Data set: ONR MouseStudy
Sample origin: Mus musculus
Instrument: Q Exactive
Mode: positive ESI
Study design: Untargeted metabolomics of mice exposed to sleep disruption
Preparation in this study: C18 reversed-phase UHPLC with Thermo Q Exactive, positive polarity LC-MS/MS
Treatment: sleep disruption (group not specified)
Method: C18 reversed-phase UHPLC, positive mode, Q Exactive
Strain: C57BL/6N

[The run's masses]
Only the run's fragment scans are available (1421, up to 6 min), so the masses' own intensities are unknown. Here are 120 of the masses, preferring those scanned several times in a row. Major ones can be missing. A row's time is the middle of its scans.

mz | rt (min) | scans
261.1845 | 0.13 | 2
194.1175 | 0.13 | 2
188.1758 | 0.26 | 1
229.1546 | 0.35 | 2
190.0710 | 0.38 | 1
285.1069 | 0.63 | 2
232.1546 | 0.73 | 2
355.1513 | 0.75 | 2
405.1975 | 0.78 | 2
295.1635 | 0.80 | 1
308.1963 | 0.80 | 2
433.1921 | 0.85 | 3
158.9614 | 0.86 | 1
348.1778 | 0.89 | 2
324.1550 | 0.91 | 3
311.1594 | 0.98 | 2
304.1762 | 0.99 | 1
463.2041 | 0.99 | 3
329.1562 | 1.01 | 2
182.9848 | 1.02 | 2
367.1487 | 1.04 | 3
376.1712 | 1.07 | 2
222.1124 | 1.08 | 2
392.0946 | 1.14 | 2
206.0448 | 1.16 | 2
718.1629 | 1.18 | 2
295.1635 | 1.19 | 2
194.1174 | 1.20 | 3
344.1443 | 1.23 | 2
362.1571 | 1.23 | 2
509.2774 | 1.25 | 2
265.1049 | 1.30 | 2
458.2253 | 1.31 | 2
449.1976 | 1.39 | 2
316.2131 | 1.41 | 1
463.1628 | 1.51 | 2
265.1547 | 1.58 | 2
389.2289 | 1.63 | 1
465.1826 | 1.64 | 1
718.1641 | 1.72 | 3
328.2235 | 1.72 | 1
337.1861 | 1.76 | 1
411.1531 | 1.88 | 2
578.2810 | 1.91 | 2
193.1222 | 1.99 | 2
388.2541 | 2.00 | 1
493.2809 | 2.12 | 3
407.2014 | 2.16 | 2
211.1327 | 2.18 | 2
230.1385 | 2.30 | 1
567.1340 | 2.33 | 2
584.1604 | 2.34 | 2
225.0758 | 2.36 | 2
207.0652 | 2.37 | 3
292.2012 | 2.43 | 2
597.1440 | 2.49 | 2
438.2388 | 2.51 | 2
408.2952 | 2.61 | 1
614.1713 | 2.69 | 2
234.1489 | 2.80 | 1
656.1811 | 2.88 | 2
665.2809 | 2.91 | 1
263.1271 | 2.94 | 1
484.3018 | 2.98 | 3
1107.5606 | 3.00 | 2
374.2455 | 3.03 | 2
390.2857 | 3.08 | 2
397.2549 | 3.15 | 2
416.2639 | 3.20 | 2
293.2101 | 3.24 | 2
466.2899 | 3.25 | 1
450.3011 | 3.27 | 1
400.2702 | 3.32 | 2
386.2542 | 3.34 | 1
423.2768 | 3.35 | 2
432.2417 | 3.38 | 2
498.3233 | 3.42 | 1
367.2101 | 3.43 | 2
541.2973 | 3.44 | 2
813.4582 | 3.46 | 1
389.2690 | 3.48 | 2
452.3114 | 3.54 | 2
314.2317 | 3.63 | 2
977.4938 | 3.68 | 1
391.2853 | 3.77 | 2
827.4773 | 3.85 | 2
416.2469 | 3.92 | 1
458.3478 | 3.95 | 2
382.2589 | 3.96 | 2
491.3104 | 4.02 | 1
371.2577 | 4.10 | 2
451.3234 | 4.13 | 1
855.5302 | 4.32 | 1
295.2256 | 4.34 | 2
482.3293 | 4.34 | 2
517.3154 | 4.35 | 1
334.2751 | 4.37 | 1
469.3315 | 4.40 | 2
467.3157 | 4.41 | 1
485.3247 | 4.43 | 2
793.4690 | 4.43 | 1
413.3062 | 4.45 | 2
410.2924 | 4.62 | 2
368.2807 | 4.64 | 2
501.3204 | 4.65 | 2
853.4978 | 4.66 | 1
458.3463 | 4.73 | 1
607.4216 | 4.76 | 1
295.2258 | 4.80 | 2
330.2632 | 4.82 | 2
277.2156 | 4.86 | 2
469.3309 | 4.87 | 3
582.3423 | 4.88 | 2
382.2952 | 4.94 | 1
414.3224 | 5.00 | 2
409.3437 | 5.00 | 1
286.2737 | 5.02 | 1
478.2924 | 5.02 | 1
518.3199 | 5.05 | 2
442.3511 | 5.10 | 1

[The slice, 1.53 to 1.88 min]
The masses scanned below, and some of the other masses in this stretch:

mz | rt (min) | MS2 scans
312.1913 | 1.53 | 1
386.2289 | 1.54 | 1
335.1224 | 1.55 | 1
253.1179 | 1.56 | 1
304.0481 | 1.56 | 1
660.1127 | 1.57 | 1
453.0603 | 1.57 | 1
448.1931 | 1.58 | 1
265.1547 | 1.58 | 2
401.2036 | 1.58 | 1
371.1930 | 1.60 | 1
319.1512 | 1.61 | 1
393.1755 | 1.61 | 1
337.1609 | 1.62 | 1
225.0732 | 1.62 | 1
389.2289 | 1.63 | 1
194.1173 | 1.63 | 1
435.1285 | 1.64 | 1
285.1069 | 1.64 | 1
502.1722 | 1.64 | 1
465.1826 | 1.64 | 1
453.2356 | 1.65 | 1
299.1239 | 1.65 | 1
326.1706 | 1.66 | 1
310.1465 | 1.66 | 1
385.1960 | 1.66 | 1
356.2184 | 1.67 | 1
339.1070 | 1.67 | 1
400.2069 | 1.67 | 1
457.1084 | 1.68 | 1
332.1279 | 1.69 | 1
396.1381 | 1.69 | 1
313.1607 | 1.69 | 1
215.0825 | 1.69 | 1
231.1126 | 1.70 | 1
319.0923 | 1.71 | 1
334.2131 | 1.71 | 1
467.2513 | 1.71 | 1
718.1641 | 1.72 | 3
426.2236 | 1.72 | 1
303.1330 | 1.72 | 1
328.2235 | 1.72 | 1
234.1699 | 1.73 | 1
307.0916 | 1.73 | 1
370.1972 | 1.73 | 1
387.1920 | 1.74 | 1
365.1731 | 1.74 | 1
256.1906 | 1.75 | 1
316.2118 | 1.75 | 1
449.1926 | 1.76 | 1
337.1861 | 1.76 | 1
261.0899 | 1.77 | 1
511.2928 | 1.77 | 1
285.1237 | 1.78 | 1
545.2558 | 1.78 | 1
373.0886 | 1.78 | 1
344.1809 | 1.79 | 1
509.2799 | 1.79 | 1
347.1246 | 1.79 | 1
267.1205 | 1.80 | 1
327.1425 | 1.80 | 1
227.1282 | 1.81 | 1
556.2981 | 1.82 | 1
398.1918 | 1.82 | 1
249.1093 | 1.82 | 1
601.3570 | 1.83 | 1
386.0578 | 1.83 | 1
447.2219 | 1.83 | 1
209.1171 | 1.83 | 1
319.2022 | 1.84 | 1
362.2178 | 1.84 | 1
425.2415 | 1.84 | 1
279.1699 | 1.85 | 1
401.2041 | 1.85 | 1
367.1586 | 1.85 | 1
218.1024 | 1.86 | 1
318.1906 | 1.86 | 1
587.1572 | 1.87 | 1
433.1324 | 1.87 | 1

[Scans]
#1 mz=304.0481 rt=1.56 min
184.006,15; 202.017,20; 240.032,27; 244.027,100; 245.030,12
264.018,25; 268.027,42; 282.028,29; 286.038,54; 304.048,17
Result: Best formula C11H13NO7S as [M+H]+; not identified further.
Assigned peaks: 184.006 C7H6NO3S+; 202.017 C7H8NO4S+; 240.032 C10H10NO4S+; 244.027 C9H10NO5S+; 264.018 C8H10NO7S+; 268.027 C11H10NO5S+; 286.038 C11H12NO6S+; 304.048 C11H14NO7S+ precursor

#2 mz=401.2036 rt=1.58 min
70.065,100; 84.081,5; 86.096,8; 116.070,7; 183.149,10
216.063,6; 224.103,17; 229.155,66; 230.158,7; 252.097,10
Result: Ion C17H29N4O7+, likely [M+H]+ of C17H28N4O7; structure open.
Assigned peaks: 70.065 C4H8N+; 84.081 C5H10N+; 86.096 C5H12N+; 116.070 C5H10NO2+; 183.149 C10H19N2O+; 224.103 C10H14N3O3+; 229.155 C11H21N2O3+; 252.097 C11H14N3O4+
Chance of each structure for C17H28N4O7 [M+H]+: CCC(C)C(NC(=O)C1CCCN1C(=O)CNC(=O)C(N)CC(=O)O)C(=O)O (in silico) 0.09; CC(C)CC(NC(=O)C1CCCN1C(=O)CNC(=O)C(N)CC(=O)O)C(=O)O (in silico) 0.04; other 0.87

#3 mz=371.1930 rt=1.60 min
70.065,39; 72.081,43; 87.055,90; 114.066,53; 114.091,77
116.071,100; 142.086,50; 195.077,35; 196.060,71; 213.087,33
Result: Ion C16H27N4O6+, likely [M+H]+ of C16H26N4O6; structure open.
Assigned peaks: 70.065 C4H8N+; 72.081 C4H10N+; 87.055 C3H7N2O+; 114.066 C4H8N3O+; 114.091 C6H12NO+; 116.071 C5H10NO2+; 142.086 C7H12NO2+; 195.077 C9H11N2O3+; 196.060 C9H10NO4+; 213.087 C9H13N2O4+
Chance of each structure for C16H26N4O6 [M+H]+: CC(=O)NC(C(=O)NC(CC(N)=O)C(=O)N1CCCC1C(=O)O)C(C)C (in silico) 0.10; other 0.90

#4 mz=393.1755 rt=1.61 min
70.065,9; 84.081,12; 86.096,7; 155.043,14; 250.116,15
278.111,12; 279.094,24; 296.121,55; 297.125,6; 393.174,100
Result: Appears at about the same time as scan 3, and together they fit one molecule, C16H26N4O6, as [M+H]+ there and [M+Na]+ here. The ion is then C16H26N4NaO6+.
Assigned peaks: 70.065 C4H8N+; 84.081 C5H10N+; 86.096 C5H12N+; 155.043 C4H8N2NaO3+; 250.116 C10H17N3NaO3+; 278.111 C11H17N3NaO4+; 279.094 C11H16N2NaO5+; 296.121 C11H19N3NaO5+; 393.174 C16H26N4NaO6+ precursor

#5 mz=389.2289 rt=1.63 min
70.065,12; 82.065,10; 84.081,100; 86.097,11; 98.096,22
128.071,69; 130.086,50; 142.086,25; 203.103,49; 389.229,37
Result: Ion C18H33N2O7+, likely [M+H]+ of C18H32N2O7; structure open.
Assigned peaks: 70.065 C4H8N+; 82.065 C5H8N+; 84.081 C5H10N+; 86.097 C5H12N+; 98.096 C6H12N+; 128.071 C6H10NO2+; 130.086 C6H12NO2+; 142.086 C7H12NO2+; 203.103 C8H15N2O4+; 389.229 C18H33N2O7+ precursor

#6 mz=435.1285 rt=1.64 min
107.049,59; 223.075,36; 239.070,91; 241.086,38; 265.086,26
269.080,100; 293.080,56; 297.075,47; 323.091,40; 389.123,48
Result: Ion C21H23O10+, likely [M+H]+ of C21H22O10; structure open.
Assigned peaks: 107.049 C7H7O+; 223.075 C15H11O2+; 239.070 C15H11O3+; 241.086 C15H13O3+; 265.086 C17H13O3+; 269.080 C16H13O4+; 293.080 C18H13O4+; 297.075 C17H13O5+; 323.091 C19H15O5+; 389.123 C20H21O8+
Chance of each structure for C21H22O10 [M+H]+: O=C1c2ccc(O)c(C3OC(CO)C(O)C(O)C3O)c2OC1(O)Cc1ccc(O)cc1 0.24; other 0.76

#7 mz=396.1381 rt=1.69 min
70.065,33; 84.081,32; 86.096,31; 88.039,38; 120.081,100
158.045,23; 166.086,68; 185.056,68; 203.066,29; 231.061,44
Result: Ion C17H22N3O8+, likely [M+H]+ of C17H21N3O8; structure open.
Assigned peaks: 70.065 C4H8N+; 84.081 C5H10N+; 86.096 C5H12N+; 88.039 C3H6NO2+; 120.081 C8H10N+; 158.045 C6H8NO4+; 166.086 C9H12NO2+; 185.056 C7H9N2O4+; 203.066 C7H11N2O5+; 231.061 C8H11N2O6+
Chance of each structure for C17H21N3O8 [M+H]+: NC(CC(=O)NC(CC(=O)O)C(=O)NC(Cc1ccccc1)C(=O)O)C(=O)O 0.20; Asp-Asp-Phe, NC(CC(=O)O)C(=O)NC(CC(=O)O)C(=O)NC(Cc1ccccc1)C(=O)O 0.16; other 0.64

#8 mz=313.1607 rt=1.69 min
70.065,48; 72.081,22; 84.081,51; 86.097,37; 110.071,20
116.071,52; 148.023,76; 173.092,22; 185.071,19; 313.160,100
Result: Small ions: 116.071 C5H10NO2+, 86.097 C5H12N+, 84.081 C5H10N+, 72.081 C4H10N+, 70.065 C4H8N+.

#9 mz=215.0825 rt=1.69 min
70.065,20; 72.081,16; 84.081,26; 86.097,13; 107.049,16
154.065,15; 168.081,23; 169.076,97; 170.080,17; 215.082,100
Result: Ion C12H11N2O2+, likely [M+H]+ of C12H10N2O2; structure open.
Assigned peaks: 107.049 C7H7O+; 154.065 C11H8N+; 169.076 C11H9N2+; 215.082 C12H11N2O2+ precursor
Chance of each structure for C12H10N2O2 [M+H]+: 4,9-dihydro-3H-pyrido[3,4-b]indole-3-carboxylic acid, O=C(O)C1Cc2c([nH]c3ccccc23)C=N1 0.49; other 0.51

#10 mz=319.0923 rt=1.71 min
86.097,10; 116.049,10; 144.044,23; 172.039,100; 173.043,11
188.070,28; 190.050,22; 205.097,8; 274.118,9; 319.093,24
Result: Ion C15H15N2O6+, likely [M+H]+ of C15H14N2O6; structure open.
Assigned peaks: 116.049 C8H6N+; 144.044 C9H6NO+; 172.039 C10H6NO2+; 188.070 C11H10NO2+; 190.050 C10H8NO3+; 205.097 C11H13N2O2+; 319.093 C15H15N2O6+ precursor
Chance of each structure for C15H14N2O6 [M+H]+: N#CC(=Cc1ccc(O)cc1)C(=O)NC(CCC(=O)O)C(=O)O (in silico) 0.12; O=C(O)CCC(NC(=O)c1cc(=O)[nH]c2ccccc12)C(=O)O (in silico) 0.07; other 0.81

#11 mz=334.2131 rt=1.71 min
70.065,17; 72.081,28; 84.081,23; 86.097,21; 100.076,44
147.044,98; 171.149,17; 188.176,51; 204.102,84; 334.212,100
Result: Ion C18H28N3O3+, likely [M+H]+ of C18H27N3O3; structure open.
Assigned peaks: 70.065 C4H8N+; 72.081 C4H10N+; 84.081 C5H10N+; 86.097 C5H12N+; 100.076 C5H10NO+; 147.044 C9H7O2+; 171.149 C9H19N2O+; 188.176 C9H22N3O+; 204.102 C12H14NO2+; 334.212 C18H28N3O3+ precursor
Chance of each structure for C18H27N3O3 [M+H]+: CC(=O)NCCCNCCCCNC(=O)C=Cc1ccc(O)cc1 (in silico) 0.19; other 0.81

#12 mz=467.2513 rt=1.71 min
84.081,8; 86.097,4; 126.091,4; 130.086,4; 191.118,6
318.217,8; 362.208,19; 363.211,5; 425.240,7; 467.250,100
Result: Ion C22H35N4O7+, likely [M+H]+ of C22H34N4O7; structure open.
Assigned peaks: 84.081 C5H10N+; 86.097 C5H12N+; 126.091 C7H12NO+; 130.086 C6H12NO2+; 191.118 C11H15N2O+; 318.217 C18H28N3O2+; 362.208 C19H28N3O4+; 425.240 C20H33N4O6+; 467.250 C22H35N4O7+ precursor
Chance of each structure for C22H34N4O7 [M+H]+: CC(=O)NC(CCCCN=c1ccn(CCCCC(NC(C)=O)C(=O)O)c(C)c1O)C(=O)O 0.13; other 0.87

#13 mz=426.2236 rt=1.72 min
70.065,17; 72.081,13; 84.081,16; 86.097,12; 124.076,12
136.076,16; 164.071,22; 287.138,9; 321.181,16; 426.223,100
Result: Ion C20H32N3O7+, likely [M+H]+ of C20H31N3O7; structure open. This scan alone may not settle the call.
Assigned peaks: 70.065 C4H8N+; 72.081 C4H10N+; 84.081 C5H10N+; 86.097 C5H12N+; 124.076 C7H10NO+; 136.076 C8H10NO+; 164.071 C9H10NO2+; 287.138 C13H21NO6+•; 321.181 C17H25N2O4+; 426.223 C20H32N3O7+ precursor

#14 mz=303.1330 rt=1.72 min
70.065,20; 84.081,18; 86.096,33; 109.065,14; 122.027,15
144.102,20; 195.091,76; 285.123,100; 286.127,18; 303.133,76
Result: Tentative composition C16H19N2O4+. This scan alone may not settle the call.
Assigned peaks: 70.065 C4H8N+; 84.081 C5H10N+; 86.096 C5H12N+; 109.065 C7H9O+; 144.102 C7H14NO2+; 195.091 C13H11N2+; 285.123 C16H17N2O3+; 303.133 C16H19N2O4+ precursor

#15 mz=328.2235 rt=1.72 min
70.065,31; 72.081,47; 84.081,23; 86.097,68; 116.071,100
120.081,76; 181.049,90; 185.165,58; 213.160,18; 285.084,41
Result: Ion C16H30N3O4+, likely [M+H]+ of C16H29N3O4; structure open. Likely class: Carboxylic acids and derivatives.
Assigned peaks: 70.065 C4H8N+; 72.081 C4H10N+; 84.081 C5H10N+; 86.097 C5H12N+; 116.071 C5H10NO2+; 120.081 C8H10N+; 185.165 C10H21N2O+; 213.160 C11H21N2O2+
Chance of each structure for C16H29N3O4 [M+H]+: Val-Ile-Pro, CCC(C)C(NC(=O)C(N)C(C)C)C(=O)N1CCCC1C(=O)O 0.15; Val-Leu-Pro, CC(C)CC(NC(=O)C(N)C(C)C)C(=O)N1CCCC1C(=O)O 0.14; Leu-Val-Pro, CC(C)CC(N)C(=O)NC(C(=O)N1CCCC1C(=O)O)C(C)C 0.08; Ile-Val-Pro, CCC(C)C(N)C(=O)NC(C(=O)N1CCCC1C(=O)O)C(C)C 0.05; other 0.58

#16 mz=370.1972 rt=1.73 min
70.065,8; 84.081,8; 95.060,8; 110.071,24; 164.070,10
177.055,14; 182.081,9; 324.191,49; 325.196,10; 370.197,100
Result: Ion C17H28N3O6+, likely [M+H]+ of C17H27N3O6; structure open.
Assigned peaks: 70.065 C4H8N+; 84.081 C5H10N+; 95.060 C5H7N2+; 110.071 C5H8N3+; 164.070 C9H10NO2+; 177.055 C10H9O3+; 182.081 C9H12NO3+; 324.191 C16H26N3O4+; 370.197 C17H28N3O6+ precursor

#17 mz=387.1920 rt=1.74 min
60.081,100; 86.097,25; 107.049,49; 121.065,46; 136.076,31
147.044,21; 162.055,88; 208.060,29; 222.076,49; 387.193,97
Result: Ion C21H27N2O5+, likely [M]+ of C21H27N2O5; structure open.
Assigned peaks: 60.081 C3H10N+; 86.097 C5H12N+; 107.049 C7H7O+; 121.065 C8H9O+; 136.076 C8H10NO+; 147.044 C9H7O2+; 162.055 C9H8NO2+; 208.060 C10H10NO4+; 222.076 C11H12NO4+; 387.193 C21H27N2O5+ precursor
Chance of each structure for C21H27N2O5 [M]+: C[N+](C)(C)C(Cc1ccc(O)cc1)C(=O)NC(Cc1ccc(O)cc1)C(=O)O (in silico) 0.22; other 0.78

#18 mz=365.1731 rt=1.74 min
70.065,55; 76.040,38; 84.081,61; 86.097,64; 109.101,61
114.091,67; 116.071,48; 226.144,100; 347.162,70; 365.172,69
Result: Mass differences fit H2O to 347.162. Small ions: 116.071 C5H10NO2+, 109.101 C8H13+, 86.097 C5H12N+, 84.081 C5H10N+, 76.040 C2H6NO2+, 70.065 C4H8N+. Ranked ion formulas (unconfirmed): C15H29N2O6S+, score 0.18.

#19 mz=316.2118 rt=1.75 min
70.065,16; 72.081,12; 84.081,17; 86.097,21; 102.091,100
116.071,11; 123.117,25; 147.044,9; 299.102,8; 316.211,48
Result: Tentative composition C16H30NO5+. This scan alone may not settle the call.
Assigned peaks: 70.065 C4H8N+; 72.081 C4H10N+; 84.081 C5H10N+; 86.097 C5H12N+; 102.091 C5H12NO+; 116.071 C5H10NO2+; 123.117 C9H15+; 147.044 C9H7O2+; 316.211 C16H30NO5+ precursor

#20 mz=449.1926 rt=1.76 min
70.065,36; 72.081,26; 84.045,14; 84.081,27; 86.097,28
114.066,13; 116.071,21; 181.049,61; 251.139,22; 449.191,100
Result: Small ions: 116.071 C5H10NO2+, 114.066 C4H8N3O+, 86.097 C5H12N+, 84.081 C5H10N+, 84.045 C4H6NO+, 72.081 C4H10N+, 70.065 C4H8N+. Ranked ion formulas (unconfirmed): C23H25N6O4+, score 0.12.

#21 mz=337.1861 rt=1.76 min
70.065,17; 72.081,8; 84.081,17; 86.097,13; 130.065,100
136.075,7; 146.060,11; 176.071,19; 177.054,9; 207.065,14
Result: Tentative composition C16H25N4O4+.
Assigned peaks: 70.065 C4H8N+; 72.081 C4H10N+; 84.081 C5H10N+; 86.097 C5H12N+; 130.065 C9H8N+; 136.075 C8H10NO+; 146.060 C9H8NO+; 176.071 C10H10NO2+; 177.054 C10H9O3+; 207.065 C11H11O4+

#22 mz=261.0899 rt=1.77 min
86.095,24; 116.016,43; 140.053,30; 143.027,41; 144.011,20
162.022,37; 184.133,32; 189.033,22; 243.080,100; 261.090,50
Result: Ion formula C10H17N2O4S+; adduct and structure open.
Assigned peaks: 86.095 C5H12N+; 116.016 C4H6NOS+; 140.053 C7H10NS+; 143.027 C5H7N2OS+; 144.011 C5H6NO2S+; 162.022 C5H8NO3S+; 189.033 C6H9N2O3S+; 243.080 C10H15N2O3S+; 261.090 C10H17N2O4S+ precursor

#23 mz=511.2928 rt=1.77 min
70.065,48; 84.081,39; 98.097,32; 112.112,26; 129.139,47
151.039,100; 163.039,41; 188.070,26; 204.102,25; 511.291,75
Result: Ion C28H39N4O5+, likely [M+H]+ of C28H38N4O5; structure open. This scan alone may not settle the call.
Assigned peaks: 70.065 C4H8N+; 84.081 C5H10N+; 98.097 C6H12N+; 112.112 C7H14N+; 129.139 C7H17N2+; 151.039 C8H7O3+; 163.039 C9H7O3+; 188.070 C11H10NO2+; 204.102 C12H14NO2+; 511.291 C28H39N4O5+ precursor
Chance of each structure for C28H38N4O5 [M+H]+: NCCCNCCCCNCCCN(C(=O)C=Cc1ccc(O)cc1)C(=O)C=Cc1ccc(O)c(O)c1 0.19; O=C1CC(c2ccc(O)cc2)NCCCNCCCCN(C(=O)C=Cc2ccc(O)c(O)c2)CCCN1 (in silico) 0.05; other 0.76

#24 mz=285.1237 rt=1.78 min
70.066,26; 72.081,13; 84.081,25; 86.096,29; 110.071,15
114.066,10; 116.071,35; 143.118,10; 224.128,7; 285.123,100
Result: Tentative composition C16H17N2O3+. This scan alone may not settle the call.
Assigned peaks: 70.066 C4H8N+; 72.081 C4H10N+; 84.081 C5H10N+; 116.071 C5H10NO2+; 285.123 C16H17N2O3+ precursor

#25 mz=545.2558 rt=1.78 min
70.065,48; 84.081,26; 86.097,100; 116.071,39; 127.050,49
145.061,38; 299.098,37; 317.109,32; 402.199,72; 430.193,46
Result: Ion C22H37N6O10+, likely [M+H]+ of C22H36N6O10; structure open.
Assigned peaks: 70.065 C4H8N+; 84.081 C5H10N+; 86.097 C5H12N+; 116.071 C5H10NO2+; 127.050 C5H7N2O2+; 145.061 C5H9N2O3+; 317.109 C11H17N4O7+; 402.199 C16H28N5O7+; 430.193 C17H28N5O8+

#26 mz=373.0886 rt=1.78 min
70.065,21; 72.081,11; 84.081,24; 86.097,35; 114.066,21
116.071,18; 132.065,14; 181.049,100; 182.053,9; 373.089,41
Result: Small ions: 132.065 C5H10NO3+, 116.071 C5H10NO2+, 86.097 C5H12N+, 84.081 C5H10N+, 72.081 C4H10N+, 70.065 C4H8N+.

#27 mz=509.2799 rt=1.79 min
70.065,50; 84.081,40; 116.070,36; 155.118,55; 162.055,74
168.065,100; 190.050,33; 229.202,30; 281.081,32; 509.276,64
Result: Small ions: 155.118 C8H15N2O+, 116.070 C5H10NO2+, 84.081 C5H10N+, 70.065 C4H8N+.

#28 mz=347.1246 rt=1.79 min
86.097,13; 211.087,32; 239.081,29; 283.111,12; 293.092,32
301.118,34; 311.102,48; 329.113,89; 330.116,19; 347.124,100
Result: Tentative composition C17H19N2O6+.
Assigned peaks: 86.097 C5H12N+; 211.087 C13H11N2O+; 239.081 C14H11N2O2+; 293.092 C17H13N2O3+; 301.118 C16H17N2O4+; 311.102 C17H15N2O4+; 329.113 C17H17N2O5+; 347.124 C17H19N2O6+ precursor
Chance of each structure for C17H18N2O6 [M+H]+: O=C(O)c1cc2c([nH]c3ccccc32)c(C(O)CC(O)C(O)CO)n1 (in silico) 0.11; other 0.89

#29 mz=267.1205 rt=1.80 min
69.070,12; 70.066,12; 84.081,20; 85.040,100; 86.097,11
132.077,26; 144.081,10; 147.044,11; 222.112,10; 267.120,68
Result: Ranked ion formulas (unconfirmed): C10H15N6O3+, score 0.53. Top candidate: [M+H]+ of C10H14N6O3. Under C10H15N6O3+: assigned product ions: 132.077 C4H10N3O2+, 86.097 C5H12N+, 85.040 C3H5N2O+, 84.081 C5H10N+, 70.066 C4H8N+, 69.070 C5H9+.

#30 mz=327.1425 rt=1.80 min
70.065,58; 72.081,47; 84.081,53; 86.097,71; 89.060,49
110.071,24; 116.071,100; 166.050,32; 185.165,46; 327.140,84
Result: Small ions: 116.071 C5H10NO2+, 89.060 C4H9O2+, 86.097 C5H12N+, 84.081 C5H10N+, 72.081 C4H10N+, 70.065 C4H8N+. Ranked ion formulas (unconfirmed): C10H24N4O6P+, score 0.09.

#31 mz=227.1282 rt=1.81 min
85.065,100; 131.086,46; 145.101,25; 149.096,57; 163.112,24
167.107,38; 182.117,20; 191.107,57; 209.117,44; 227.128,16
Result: C12H18O4, [M+H]+: 12-hydroxyjasmonic acid or an isomer (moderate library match). C(C(=O)O)C1CCC(=O)C1CC=CCCO.
Assigned peaks: 85.065 C5H9O+; 131.086 C10H11+; 145.101 C11H13+; 149.096 C10H13O+; 163.112 C11H15O+; 167.107 C10H15O2+; 191.107 C12H15O2+; 209.117 C12H17O3+; 227.128 C12H19O4+ precursor

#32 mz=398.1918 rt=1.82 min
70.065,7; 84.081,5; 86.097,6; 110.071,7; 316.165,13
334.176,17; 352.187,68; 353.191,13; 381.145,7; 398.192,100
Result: Tentative composition C18H28N3O7+.
Assigned peaks: 70.065 C4H8N+; 84.081 C5H10N+; 86.097 C5H12N+; 110.071 C5H8N3+; 316.165 C17H22N3O3+; 334.176 C17H24N3O4+; 352.187 C17H26N3O5+; 398.192 C18H28N3O7+ precursor

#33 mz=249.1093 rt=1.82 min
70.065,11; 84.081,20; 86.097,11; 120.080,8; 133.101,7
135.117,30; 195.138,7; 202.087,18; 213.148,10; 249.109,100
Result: Appears at about the same time as scan 31, and the two masses fit one molecule, C12H18O4, as [M+H]+ there and [M+Na]+ here. Going by this scan only: Small ions: 135.117 C10H15+, 133.101 C10H13+, 120.080 C8H10N+, 86.097 C5H12N+, 84.081 C5H10N+, 70.065 C4H8N+.

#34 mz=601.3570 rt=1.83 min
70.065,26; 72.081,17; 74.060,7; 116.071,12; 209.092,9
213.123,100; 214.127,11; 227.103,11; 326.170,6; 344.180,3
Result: Tentative composition C27H49N6O9+.
Assigned peaks: 70.065 C4H8N+; 72.081 C4H10N+; 74.060 C3H8NO+; 116.071 C5H10NO2+; 209.092 C10H13N2O3+; 213.123 C10H17N2O3+; 326.170 C15H24N3O5+

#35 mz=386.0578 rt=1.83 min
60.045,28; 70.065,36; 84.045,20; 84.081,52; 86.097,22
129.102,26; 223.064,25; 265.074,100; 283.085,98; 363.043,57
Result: Small ions: 86.097 C5H12N+, 84.081 C5H10N+, 84.045 C4H6NO+, 70.065 C4H8N+, 60.045 C2H6NO+.

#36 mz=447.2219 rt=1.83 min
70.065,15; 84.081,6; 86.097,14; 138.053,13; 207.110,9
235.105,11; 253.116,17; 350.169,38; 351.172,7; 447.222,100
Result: Ion C20H32N4NaO6+, likely [M+Na]+ of C20H32N4O6; structure open.
Assigned peaks: 70.065 C4H8N+; 84.081 C5H10N+; 86.097 C5H12N+; 138.053 C5H9NNaO2+; 207.110 C9H16N2NaO2+; 235.105 C10H16N2NaO3+; 253.116 C10H18N2NaO4+; 447.222 C20H32N4NaO6+ precursor
Chance of each structure for C20H32N4O6 [M+Na]+: CC(=O)NC(C)C(=O)NC(C(=O)N1CCCC1C(=O)N1CCCC1C(=O)O)C(C)C (in silico) 0.11; other 0.89

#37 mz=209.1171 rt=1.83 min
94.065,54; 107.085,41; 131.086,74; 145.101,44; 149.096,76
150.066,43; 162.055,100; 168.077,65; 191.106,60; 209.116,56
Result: Elutes with scan 31, and together they fit one molecule, C12H18O4, as [M+H]+ there and [M+H-H2O]+ here. Going by this scan only: Mass differences fit H2O to 191.106, C2H4O2 to 149.096, CH2O2 + H2O to 145.101. Small ions: 145.101 C11H13+, 131.086 C10H11+, 107.085 C8H11+.

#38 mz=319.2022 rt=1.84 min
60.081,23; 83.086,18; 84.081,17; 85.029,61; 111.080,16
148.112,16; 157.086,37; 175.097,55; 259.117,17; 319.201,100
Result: Small ions: 157.086 C8H13O3+, 148.112 C10H14N+, 85.029 C4H5O2+, 84.081 C5H10N+, 83.086 C6H11+, 60.081 C3H10N+.

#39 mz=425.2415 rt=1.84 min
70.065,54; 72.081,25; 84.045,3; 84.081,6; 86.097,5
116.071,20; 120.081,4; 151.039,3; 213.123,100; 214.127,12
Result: Appears at about the same time as scan 36, and together they fit one molecule, C20H32N4O6, as [M+Na]+ there and [M+H]+ here. So this ion is probably C20H33N4O6+.
Assigned peaks: 70.065 C4H8N+; 72.081 C4H10N+; 84.081 C5H10N+; 86.097 C5H12N+; 116.071 C5H10NO2+; 213.123 C10H17N2O3+

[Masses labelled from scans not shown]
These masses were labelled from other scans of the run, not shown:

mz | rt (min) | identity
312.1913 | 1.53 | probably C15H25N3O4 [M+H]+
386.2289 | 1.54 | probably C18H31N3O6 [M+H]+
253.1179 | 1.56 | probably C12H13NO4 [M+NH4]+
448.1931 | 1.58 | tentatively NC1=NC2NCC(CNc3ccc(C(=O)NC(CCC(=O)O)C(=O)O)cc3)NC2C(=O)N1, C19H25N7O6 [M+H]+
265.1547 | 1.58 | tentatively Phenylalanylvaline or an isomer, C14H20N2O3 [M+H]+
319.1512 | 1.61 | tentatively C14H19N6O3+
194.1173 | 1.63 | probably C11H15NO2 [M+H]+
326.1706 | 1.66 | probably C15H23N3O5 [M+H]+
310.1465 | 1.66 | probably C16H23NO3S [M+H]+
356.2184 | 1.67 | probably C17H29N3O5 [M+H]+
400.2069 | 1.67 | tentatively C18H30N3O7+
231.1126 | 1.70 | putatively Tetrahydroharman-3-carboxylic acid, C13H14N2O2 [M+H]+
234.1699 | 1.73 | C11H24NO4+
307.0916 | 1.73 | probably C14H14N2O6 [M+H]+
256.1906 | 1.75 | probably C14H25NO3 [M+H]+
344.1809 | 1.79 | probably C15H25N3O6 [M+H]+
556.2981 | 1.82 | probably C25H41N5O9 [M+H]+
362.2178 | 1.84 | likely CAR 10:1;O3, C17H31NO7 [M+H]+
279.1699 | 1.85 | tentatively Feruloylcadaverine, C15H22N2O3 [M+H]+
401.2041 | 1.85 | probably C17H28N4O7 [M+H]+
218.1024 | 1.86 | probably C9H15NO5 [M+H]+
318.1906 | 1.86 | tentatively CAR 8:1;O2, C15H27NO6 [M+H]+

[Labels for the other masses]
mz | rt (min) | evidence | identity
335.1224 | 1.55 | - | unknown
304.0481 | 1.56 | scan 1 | probably C11H13NO7S [M+H]+
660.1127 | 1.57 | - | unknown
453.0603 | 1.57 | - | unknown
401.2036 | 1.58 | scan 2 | probably C17H28N4O7 [M+H]+
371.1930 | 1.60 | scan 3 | probably C16H26N4O6 [M+H]+
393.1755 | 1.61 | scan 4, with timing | probably [M+Na]+ of the molecule that gives 371.1930 (C16H26N4O6)
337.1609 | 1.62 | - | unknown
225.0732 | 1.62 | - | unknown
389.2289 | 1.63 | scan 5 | probably C18H32N2O7 [M+H]+
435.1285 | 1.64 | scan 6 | probably C21H22O10 [M+H]+
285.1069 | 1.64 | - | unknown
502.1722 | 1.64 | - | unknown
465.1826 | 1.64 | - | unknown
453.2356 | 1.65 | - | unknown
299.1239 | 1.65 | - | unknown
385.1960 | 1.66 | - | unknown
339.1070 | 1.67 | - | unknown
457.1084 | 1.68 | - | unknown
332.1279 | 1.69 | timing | probably [M+Na]+ of the molecule that gives 310.1465 (C16H23NO3S)
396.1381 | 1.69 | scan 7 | probably C17H21N3O8 [M+H]+
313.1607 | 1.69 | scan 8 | unknown
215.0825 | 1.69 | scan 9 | probably C12H10N2O2 [M+H]+
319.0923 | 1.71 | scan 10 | probably C15H14N2O6 [M+H]+
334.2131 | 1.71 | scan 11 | probably C18H27N3O3 [M+H]+
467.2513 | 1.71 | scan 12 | probably C22H34N4O7 [M+H]+
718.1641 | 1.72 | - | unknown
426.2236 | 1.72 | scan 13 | probably C20H31N3O7 [M+H]+
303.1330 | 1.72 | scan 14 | tentatively C16H19N2O4+
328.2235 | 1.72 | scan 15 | probably C16H29N3O4 [M+H]+
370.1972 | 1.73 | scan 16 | probably C17H27N3O6 [M+H]+
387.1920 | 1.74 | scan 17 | probably C21H27N2O5 [M]+
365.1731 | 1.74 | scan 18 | unknown
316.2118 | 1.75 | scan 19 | tentatively C16H30NO5+
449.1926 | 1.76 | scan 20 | unknown
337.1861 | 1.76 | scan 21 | tentatively C16H25N4O4+
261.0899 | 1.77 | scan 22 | C10H17N2O4S+
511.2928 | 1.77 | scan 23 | probably C28H38N4O5 [M+H]+
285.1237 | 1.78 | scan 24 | tentatively C16H17N2O3+
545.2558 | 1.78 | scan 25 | probably C22H36N6O10 [M+H]+
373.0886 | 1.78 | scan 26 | unknown
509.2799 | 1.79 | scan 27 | unknown
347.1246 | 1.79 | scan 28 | tentatively C17H19N2O6+
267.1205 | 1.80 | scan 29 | unknown
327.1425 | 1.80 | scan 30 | unknown
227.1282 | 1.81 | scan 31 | tentatively 12-hydroxyjasmonic acid or an isomer, C12H18O4 [M+H]+
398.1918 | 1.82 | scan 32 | tentatively C18H28N3O7+
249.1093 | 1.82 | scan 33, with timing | probably [M+Na]+ of the molecule that gives 227.1282 (tentatively 12-hydroxyjasmonic acid or an isomer)
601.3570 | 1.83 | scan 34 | tentatively C27H49N6O9+
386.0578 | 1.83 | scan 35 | unknown
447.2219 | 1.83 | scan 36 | probably C20H32N4O6 [M+Na]+
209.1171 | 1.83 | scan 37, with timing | probably [M+H-H2O]+ of the molecule that gives 227.1282 (tentatively 12-hydroxyjasmonic acid or an isomer)
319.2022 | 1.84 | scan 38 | unknown
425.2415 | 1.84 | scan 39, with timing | probably [M+H]+ of the molecule that gives 447.2219 (C20H32N4O6)
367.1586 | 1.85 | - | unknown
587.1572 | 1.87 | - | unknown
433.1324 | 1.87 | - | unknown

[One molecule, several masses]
- At 1.60 min, 2 masses probably come from one molecule, C16H26N4O6: 371.1930 [M+H]+ and 393.1755 [M+Na]+.
- At 1.66 min, 2 masses probably come from one molecule, C16H23NO3S: 310.1465 [M+H]+ and 332.1279 [M+Na]+.
- At 1.81 min, 3 masses probably come from one molecule, tentatively 12-hydroxyjasmonic acid or an isomer (C12H18O4): 227.1282 [M+H]+, 249.1093 [M+Na]+ and 209.1171 [M+H-H2O]+.
- At 1.83 min, 2 masses probably come from one molecule, C20H32N4O6: 447.2219 [M+Na]+ and 425.2415 [M+H]+.